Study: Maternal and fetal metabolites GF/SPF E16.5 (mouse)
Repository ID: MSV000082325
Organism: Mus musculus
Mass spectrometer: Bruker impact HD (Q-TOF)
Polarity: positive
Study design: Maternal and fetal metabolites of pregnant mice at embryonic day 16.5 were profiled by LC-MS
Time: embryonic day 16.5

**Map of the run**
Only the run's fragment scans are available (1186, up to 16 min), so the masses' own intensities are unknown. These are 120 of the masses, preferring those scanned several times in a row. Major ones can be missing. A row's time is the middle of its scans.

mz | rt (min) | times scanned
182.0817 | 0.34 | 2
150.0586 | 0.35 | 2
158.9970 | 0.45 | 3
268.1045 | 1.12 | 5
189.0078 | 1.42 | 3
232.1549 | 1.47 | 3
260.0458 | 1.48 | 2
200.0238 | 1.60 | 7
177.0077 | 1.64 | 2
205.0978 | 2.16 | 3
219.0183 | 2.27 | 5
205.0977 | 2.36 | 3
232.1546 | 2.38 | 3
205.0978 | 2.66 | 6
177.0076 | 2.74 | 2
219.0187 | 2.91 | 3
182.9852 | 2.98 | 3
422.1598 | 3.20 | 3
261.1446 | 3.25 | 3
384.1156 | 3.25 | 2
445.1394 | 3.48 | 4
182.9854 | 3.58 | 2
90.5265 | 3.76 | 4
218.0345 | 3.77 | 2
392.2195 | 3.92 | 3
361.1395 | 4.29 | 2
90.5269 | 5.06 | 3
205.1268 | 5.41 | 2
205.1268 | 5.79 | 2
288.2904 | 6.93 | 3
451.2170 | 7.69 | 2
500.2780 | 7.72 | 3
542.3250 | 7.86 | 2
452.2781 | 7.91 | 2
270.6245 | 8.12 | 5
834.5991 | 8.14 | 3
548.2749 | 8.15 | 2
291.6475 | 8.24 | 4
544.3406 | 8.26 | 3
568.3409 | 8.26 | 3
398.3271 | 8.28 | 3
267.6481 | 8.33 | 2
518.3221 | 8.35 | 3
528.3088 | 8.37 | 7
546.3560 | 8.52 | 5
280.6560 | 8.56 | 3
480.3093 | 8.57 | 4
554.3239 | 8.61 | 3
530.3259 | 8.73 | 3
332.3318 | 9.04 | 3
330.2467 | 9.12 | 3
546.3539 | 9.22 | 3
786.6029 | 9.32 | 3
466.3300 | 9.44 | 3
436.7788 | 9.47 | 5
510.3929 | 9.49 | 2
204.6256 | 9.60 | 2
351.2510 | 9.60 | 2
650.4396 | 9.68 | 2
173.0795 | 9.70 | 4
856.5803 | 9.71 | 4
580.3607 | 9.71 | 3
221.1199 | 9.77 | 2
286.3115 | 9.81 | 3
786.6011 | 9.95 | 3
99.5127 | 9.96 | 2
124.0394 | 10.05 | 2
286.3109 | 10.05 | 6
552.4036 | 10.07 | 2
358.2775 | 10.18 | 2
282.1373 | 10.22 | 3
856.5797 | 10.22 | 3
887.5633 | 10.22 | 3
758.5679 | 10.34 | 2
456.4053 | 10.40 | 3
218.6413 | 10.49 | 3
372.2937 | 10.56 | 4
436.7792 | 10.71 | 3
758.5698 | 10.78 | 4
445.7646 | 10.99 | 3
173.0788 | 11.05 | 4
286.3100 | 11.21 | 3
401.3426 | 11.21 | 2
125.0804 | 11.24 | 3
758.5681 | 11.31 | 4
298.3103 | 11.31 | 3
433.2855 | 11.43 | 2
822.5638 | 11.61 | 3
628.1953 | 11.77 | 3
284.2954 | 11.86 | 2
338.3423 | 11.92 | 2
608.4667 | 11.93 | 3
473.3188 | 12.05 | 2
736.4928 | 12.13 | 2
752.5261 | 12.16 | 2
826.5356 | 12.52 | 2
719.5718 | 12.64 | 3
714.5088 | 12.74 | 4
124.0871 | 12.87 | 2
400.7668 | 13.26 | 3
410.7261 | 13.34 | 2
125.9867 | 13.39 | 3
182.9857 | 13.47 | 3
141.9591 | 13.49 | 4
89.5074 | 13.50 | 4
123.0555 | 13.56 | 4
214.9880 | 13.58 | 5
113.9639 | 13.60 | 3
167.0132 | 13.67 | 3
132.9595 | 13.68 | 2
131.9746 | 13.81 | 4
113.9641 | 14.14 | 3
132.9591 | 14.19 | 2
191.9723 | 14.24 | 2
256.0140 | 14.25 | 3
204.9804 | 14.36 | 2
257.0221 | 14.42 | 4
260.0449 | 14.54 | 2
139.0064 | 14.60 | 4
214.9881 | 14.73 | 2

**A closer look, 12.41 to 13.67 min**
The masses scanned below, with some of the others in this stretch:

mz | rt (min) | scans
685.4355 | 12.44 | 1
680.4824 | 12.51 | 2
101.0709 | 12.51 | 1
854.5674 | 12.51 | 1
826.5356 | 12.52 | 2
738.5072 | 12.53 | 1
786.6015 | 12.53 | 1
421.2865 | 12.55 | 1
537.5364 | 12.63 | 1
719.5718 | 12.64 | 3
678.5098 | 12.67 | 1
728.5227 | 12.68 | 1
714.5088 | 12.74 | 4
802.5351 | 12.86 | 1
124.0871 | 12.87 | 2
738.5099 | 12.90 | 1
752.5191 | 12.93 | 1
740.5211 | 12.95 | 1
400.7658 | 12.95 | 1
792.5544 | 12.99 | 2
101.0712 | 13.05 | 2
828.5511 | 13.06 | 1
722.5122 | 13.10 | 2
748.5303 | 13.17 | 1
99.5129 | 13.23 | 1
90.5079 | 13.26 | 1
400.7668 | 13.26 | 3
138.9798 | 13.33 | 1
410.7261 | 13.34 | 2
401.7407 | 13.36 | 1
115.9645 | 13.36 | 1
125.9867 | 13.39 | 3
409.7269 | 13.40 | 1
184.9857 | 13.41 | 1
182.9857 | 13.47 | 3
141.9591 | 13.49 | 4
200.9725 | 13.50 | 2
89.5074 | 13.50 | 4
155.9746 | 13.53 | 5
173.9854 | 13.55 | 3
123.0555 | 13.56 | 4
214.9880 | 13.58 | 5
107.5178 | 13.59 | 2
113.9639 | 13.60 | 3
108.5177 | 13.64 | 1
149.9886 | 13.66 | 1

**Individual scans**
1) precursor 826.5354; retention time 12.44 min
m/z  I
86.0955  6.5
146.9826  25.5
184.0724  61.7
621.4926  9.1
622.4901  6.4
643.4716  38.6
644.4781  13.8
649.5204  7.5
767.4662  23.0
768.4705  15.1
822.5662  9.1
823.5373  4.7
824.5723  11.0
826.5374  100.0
Composition C46H78NNaO8P+; not identified further. Another ion of the same compound would help confirm this.
Peak formulas, by exact mass:
  146.9826 = C2H5NaO4P+
  621.4926 = C44H63NO+•
  644.4781 = C37H68NNaO4P+
  767.4662 = C43H69NaO8P+
  768.4705 = C43H70NaO8P+•
  826.5374 = C46H78NNaO8P+ (precursor)

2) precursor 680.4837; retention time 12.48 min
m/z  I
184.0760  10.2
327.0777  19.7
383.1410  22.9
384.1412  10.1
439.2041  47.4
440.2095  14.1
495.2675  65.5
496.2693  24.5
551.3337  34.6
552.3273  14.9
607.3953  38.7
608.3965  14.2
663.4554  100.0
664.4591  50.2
Tentatively Tris(2,4-di-tert-butylphenyl)phosphate, CC(C)(C)c1ccc(OP(=O)(Oc2ccc(C(C)(C)C)cc2C(C)(C)C)Oc2ccc(C(C)(C)C)cc2C(C)(C)C)c(C(C)(C)C)c1 (C42H63O4P, [M+NH4]+). Likely class: Organic phosphoric acids and derivatives.
Candidates for C42H63O4P [M+NH4]+, with the chance of each:
  Tris(2,4-di-tert-butylphenyl)phosphate, CC(C)(C)c1ccc(OP(=O)(Oc2ccc(C(C)(C)C)cc2C(C)(C)C)Oc2ccc(C(C)(C)C)cc2C(C)(C)C)c(C(C)(C)C)c1 56%
  other 44%
Peak formulas, by exact mass:
  184.0760 = C12H10NO+
  383.1410 = C22H24O4P+
  439.2041 = C26H32O4P+
  495.2675 = C30H40O4P+
  552.3273 = C33H47NO4P+
  607.3953 = C38H56O4P+
  663.4554 = C42H64O4P+

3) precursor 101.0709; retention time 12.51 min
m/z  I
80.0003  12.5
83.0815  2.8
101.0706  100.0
Best ion formula, uncertain: C4H9N2O+.

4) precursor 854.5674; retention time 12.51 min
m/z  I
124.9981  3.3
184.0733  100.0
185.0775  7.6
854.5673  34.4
[M+H]+ of PC 42:10, C50H80NO8P (rule-based lipid annotation). Sum composition; the individual chains are not resolved.
Peak formulas, by exact mass:
  184.0733 = C5H15NO4P+
  854.5673 = C50H81NO8P+ (precursor)

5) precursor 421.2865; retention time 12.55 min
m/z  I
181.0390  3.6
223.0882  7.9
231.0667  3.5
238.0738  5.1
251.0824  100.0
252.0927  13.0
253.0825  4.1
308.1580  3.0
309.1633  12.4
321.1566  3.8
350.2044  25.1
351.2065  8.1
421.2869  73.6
Likely formula C27H36N2O2 ([M+H]+, ion C27H37N2O2+). This scan alone may not settle the call.
Candidates for C27H36N2O2 [M+H]+, with the chance of each:
  1-(2-ethylhexylamino)-4-(pentylamino)anthracene-9,10-dione, CCCCCNc1ccc(NCC(CC)CCCC)c2c1C(=O)c1ccccc1C2=O 8%
  CCCCCCCCNc1ccc(NCCCCC)c2c1C(=O)c1ccccc1C2=O (in silico) 7%
  CCCCC(CC)CNc1ccc(NCCC(C)C)c2c1C(=O)c1ccccc1C2=O 6%
  other 79%
Peak formulas, by exact mass:
  223.0882 = C14H11N2O+
  251.0824 = C15H11N2O2+
  421.2869 = C27H37N2O2+ (precursor)

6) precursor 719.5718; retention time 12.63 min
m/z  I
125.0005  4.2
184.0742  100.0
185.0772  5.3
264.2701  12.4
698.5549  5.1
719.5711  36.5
Likely formula C39H79N2O7P ([M+H]+, ion C39H80N2O7P+).
Peak formulas, by exact mass:
  125.0005 = C2H6O4P+
  184.0742 = C5H15NO4P+
  264.2701 = C18H34N+
  719.5711 = C39H80N2O7P+ (precursor)

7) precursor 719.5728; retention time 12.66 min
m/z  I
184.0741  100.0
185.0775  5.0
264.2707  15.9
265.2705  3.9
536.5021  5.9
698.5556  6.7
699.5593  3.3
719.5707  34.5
Likely formula C39H79N2O7P ([M+H]+, ion C39H80N2O7P+). This scan alone may not settle the call.
Peak formulas, by exact mass:
  184.0741 = C5H15NO4P+
  719.5707 = C39H80N2O7P+ (precursor)

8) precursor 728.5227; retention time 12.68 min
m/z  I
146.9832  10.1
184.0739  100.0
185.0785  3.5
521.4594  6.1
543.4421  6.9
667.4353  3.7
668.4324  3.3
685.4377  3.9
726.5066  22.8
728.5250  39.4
Best ion formula, uncertain: C38H76NNaO8P+. Another ion of the same compound would help confirm this.
Peak formulas, by exact mass:
  146.9832 = C2H5NaO4P+
  521.4594 = C33H61O4+
  728.5250 = C38H76NNaO8P+ (precursor)

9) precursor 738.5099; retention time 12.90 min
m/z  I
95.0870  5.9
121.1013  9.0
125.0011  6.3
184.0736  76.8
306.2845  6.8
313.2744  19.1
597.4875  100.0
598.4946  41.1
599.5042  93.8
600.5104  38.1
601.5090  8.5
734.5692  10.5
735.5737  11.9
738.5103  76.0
Composition C41H73NO8P+; not identified further.

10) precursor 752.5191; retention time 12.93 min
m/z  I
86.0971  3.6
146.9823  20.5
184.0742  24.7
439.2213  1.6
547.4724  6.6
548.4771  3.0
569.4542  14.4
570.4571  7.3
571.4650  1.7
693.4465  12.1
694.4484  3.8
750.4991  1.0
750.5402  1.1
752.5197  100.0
Losses from the precursor: C3H9N to 693.4465.

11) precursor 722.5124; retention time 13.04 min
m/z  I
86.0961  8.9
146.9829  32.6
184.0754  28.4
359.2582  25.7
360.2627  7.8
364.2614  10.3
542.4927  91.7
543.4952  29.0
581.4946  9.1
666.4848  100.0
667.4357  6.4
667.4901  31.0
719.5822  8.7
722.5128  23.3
Composition C41H73NO7P+; not identified further.

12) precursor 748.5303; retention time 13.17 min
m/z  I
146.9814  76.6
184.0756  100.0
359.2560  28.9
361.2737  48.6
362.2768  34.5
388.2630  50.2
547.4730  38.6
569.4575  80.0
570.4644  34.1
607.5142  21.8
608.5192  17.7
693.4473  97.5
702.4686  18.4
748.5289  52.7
Losses from the precursor: C2H8NO4P to 607.5142.

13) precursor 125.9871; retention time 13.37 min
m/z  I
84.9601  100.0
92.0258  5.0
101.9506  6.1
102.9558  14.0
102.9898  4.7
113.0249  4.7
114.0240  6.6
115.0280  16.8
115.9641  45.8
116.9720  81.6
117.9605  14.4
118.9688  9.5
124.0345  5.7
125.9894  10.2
Likely inorganic or metal-containing ion.

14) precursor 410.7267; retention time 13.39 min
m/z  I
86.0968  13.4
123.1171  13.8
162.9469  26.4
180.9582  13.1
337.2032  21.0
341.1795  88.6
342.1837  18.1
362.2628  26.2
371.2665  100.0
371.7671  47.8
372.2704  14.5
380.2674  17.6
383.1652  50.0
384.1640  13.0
No confident match or formula.

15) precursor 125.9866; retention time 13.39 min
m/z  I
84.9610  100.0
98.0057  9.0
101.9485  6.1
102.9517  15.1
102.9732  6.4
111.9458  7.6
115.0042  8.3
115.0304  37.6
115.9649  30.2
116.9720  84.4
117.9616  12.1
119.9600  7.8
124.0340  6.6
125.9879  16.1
Likely inorganic or metal-containing ion.

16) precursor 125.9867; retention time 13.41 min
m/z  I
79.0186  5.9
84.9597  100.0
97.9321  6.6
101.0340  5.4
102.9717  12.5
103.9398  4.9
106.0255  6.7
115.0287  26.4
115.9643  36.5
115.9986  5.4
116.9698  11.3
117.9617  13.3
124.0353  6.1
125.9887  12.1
Likely inorganic or metal-containing ion.

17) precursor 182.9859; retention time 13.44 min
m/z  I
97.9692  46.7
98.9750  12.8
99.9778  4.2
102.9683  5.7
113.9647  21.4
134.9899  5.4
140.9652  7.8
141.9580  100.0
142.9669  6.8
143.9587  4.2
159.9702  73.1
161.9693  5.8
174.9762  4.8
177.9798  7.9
Likely inorganic or metal-containing ion.

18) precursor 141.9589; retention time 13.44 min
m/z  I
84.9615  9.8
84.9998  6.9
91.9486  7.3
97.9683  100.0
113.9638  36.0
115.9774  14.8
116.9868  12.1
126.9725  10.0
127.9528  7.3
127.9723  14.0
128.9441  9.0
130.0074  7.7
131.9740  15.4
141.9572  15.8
Likely inorganic or metal-containing ion.

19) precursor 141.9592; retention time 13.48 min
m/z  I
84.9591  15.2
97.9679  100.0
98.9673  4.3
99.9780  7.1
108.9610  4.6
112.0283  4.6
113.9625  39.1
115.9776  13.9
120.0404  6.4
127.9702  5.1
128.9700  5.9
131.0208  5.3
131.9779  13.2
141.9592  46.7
Likely inorganic or metal-containing ion.

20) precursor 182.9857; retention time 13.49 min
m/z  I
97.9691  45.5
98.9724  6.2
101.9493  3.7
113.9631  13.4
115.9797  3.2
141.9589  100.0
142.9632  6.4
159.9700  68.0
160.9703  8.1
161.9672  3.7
Likely inorganic or metal-containing ion.

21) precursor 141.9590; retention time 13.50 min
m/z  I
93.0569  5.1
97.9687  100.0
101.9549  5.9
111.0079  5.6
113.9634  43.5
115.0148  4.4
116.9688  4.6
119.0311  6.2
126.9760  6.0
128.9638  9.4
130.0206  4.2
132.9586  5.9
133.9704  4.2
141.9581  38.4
Likely inorganic or metal-containing ion.

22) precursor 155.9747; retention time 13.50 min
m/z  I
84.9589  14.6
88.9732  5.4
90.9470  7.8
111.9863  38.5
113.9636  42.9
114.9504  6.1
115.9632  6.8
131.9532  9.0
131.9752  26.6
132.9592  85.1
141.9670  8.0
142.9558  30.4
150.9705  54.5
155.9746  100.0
Likely inorganic or metal-containing ion.

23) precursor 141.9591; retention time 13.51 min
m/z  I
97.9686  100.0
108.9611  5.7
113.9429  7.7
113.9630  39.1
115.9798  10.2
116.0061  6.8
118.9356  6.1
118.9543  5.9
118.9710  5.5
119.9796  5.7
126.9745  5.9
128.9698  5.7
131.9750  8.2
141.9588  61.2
Likely inorganic or metal-containing ion.

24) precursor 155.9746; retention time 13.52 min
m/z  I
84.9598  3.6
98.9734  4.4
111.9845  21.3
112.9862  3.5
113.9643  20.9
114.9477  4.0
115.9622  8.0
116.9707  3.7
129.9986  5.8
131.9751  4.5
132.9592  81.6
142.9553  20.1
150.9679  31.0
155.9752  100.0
Likely inorganic or metal-containing ion.

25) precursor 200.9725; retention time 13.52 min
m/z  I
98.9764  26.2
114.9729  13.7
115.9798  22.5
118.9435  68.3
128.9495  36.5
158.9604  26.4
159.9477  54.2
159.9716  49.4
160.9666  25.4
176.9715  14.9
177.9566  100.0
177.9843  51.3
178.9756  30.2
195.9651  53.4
Likely inorganic or metal-containing ion.

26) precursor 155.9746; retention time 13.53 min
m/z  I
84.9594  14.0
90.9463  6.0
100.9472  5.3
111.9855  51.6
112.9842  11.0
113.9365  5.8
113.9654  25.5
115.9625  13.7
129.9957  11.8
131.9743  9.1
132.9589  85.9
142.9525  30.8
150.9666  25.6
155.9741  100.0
Likely inorganic or metal-containing ion.

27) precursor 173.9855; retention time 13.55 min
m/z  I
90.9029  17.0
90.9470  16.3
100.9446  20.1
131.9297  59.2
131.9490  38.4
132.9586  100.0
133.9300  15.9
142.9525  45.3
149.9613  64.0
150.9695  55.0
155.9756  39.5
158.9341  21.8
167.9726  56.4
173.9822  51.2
Likely inorganic or metal-containing ion.

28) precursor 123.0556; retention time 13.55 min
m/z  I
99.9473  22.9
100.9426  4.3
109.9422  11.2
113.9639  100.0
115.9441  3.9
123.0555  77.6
Best ion formula, uncertain: C6H7N2O+. Much of the strong signal is not assigned to this ion.

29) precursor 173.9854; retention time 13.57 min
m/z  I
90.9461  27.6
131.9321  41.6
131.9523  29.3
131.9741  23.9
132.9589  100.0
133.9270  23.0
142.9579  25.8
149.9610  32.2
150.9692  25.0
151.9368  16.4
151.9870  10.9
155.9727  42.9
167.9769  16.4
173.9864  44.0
Likely inorganic or metal-containing ion.

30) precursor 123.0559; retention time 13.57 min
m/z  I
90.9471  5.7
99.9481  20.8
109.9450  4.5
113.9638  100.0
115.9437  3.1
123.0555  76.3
Best ion formula, uncertain: C6H7N2O+. Much of the strong signal is not assigned to this ion.

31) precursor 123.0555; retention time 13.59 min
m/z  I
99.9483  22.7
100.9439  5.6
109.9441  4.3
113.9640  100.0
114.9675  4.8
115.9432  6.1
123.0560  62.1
Best ion formula, uncertain: C6H7N2O+. Much of the strong signal is not assigned to this ion.

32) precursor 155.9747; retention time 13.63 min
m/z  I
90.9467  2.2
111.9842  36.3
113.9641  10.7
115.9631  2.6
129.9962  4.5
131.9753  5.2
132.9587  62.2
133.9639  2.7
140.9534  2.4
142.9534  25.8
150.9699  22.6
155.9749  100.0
Likely inorganic or metal-containing ion.

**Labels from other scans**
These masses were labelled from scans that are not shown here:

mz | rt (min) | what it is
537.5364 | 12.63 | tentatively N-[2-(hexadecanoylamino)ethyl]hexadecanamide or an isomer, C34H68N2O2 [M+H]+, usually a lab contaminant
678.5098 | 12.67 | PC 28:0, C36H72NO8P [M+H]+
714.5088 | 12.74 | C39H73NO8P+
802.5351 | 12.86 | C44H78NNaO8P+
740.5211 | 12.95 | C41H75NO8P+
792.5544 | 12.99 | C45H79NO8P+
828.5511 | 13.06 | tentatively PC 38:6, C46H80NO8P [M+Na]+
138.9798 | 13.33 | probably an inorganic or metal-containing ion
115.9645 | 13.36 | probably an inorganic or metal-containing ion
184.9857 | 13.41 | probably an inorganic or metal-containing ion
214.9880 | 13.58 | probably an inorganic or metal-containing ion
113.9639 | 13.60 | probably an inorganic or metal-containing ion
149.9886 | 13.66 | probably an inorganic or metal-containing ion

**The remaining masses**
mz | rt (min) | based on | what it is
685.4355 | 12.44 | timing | probably [M+Na]+ of the molecule that gives 680.4824 (tentatively Tris(2,4-di-tert-butylphenyl)phosphate), usually a lab contaminant
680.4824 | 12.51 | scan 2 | tentatively Tris(2,4-di-tert-butylphenyl)phosphate, C42H63O4P [M+NH4]+, usually a lab contaminant
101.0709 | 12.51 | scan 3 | tentatively C4H9N2O+
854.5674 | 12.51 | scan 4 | PC 42:10, C50H80NO8P [M+H]+
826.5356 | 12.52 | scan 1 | probably C46H78NNaO8P+
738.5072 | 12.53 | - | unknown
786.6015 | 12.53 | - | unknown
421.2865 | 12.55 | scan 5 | probably C27H36N2O2 [M+H]+
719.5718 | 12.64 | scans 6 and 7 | probably C39H79N2O7P [M+H]+
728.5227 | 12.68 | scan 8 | tentatively C38H76NNaO8P+
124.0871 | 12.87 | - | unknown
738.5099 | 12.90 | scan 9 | probably C41H73NO8P+
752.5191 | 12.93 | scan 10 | unknown
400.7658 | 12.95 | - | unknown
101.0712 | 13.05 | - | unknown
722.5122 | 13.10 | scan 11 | probably C41H73NO7P+
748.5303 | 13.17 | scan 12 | unknown
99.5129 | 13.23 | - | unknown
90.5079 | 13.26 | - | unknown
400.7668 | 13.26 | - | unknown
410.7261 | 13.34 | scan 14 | unknown
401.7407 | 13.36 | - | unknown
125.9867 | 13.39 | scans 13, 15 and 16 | probably an inorganic or metal-containing ion
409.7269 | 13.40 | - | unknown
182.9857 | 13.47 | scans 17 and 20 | probably an inorganic or metal-containing ion
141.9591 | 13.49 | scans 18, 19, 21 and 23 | probably an inorganic or metal-containing ion
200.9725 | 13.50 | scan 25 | probably an inorganic or metal-containing ion
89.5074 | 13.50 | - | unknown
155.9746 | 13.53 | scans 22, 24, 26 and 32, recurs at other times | probably an inorganic or metal-containing ion (perhaps background, or a peak's tail)
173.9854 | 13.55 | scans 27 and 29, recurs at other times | probably an inorganic or metal-containing ion (perhaps background, or a peak's tail)
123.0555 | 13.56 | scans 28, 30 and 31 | tentatively C6H7N2O+ (the spectrum may be mixed)
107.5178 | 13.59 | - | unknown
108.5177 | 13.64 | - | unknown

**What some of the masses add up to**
- At 12.51 min, 2 masses probably come from one molecule, tentatively Tris(2,4-di-tert-butylphenyl)phosphate (C42H63O4P), usually a lab contaminant: 680.4824 [M+NH4]+ and 685.4355 [M+Na]+.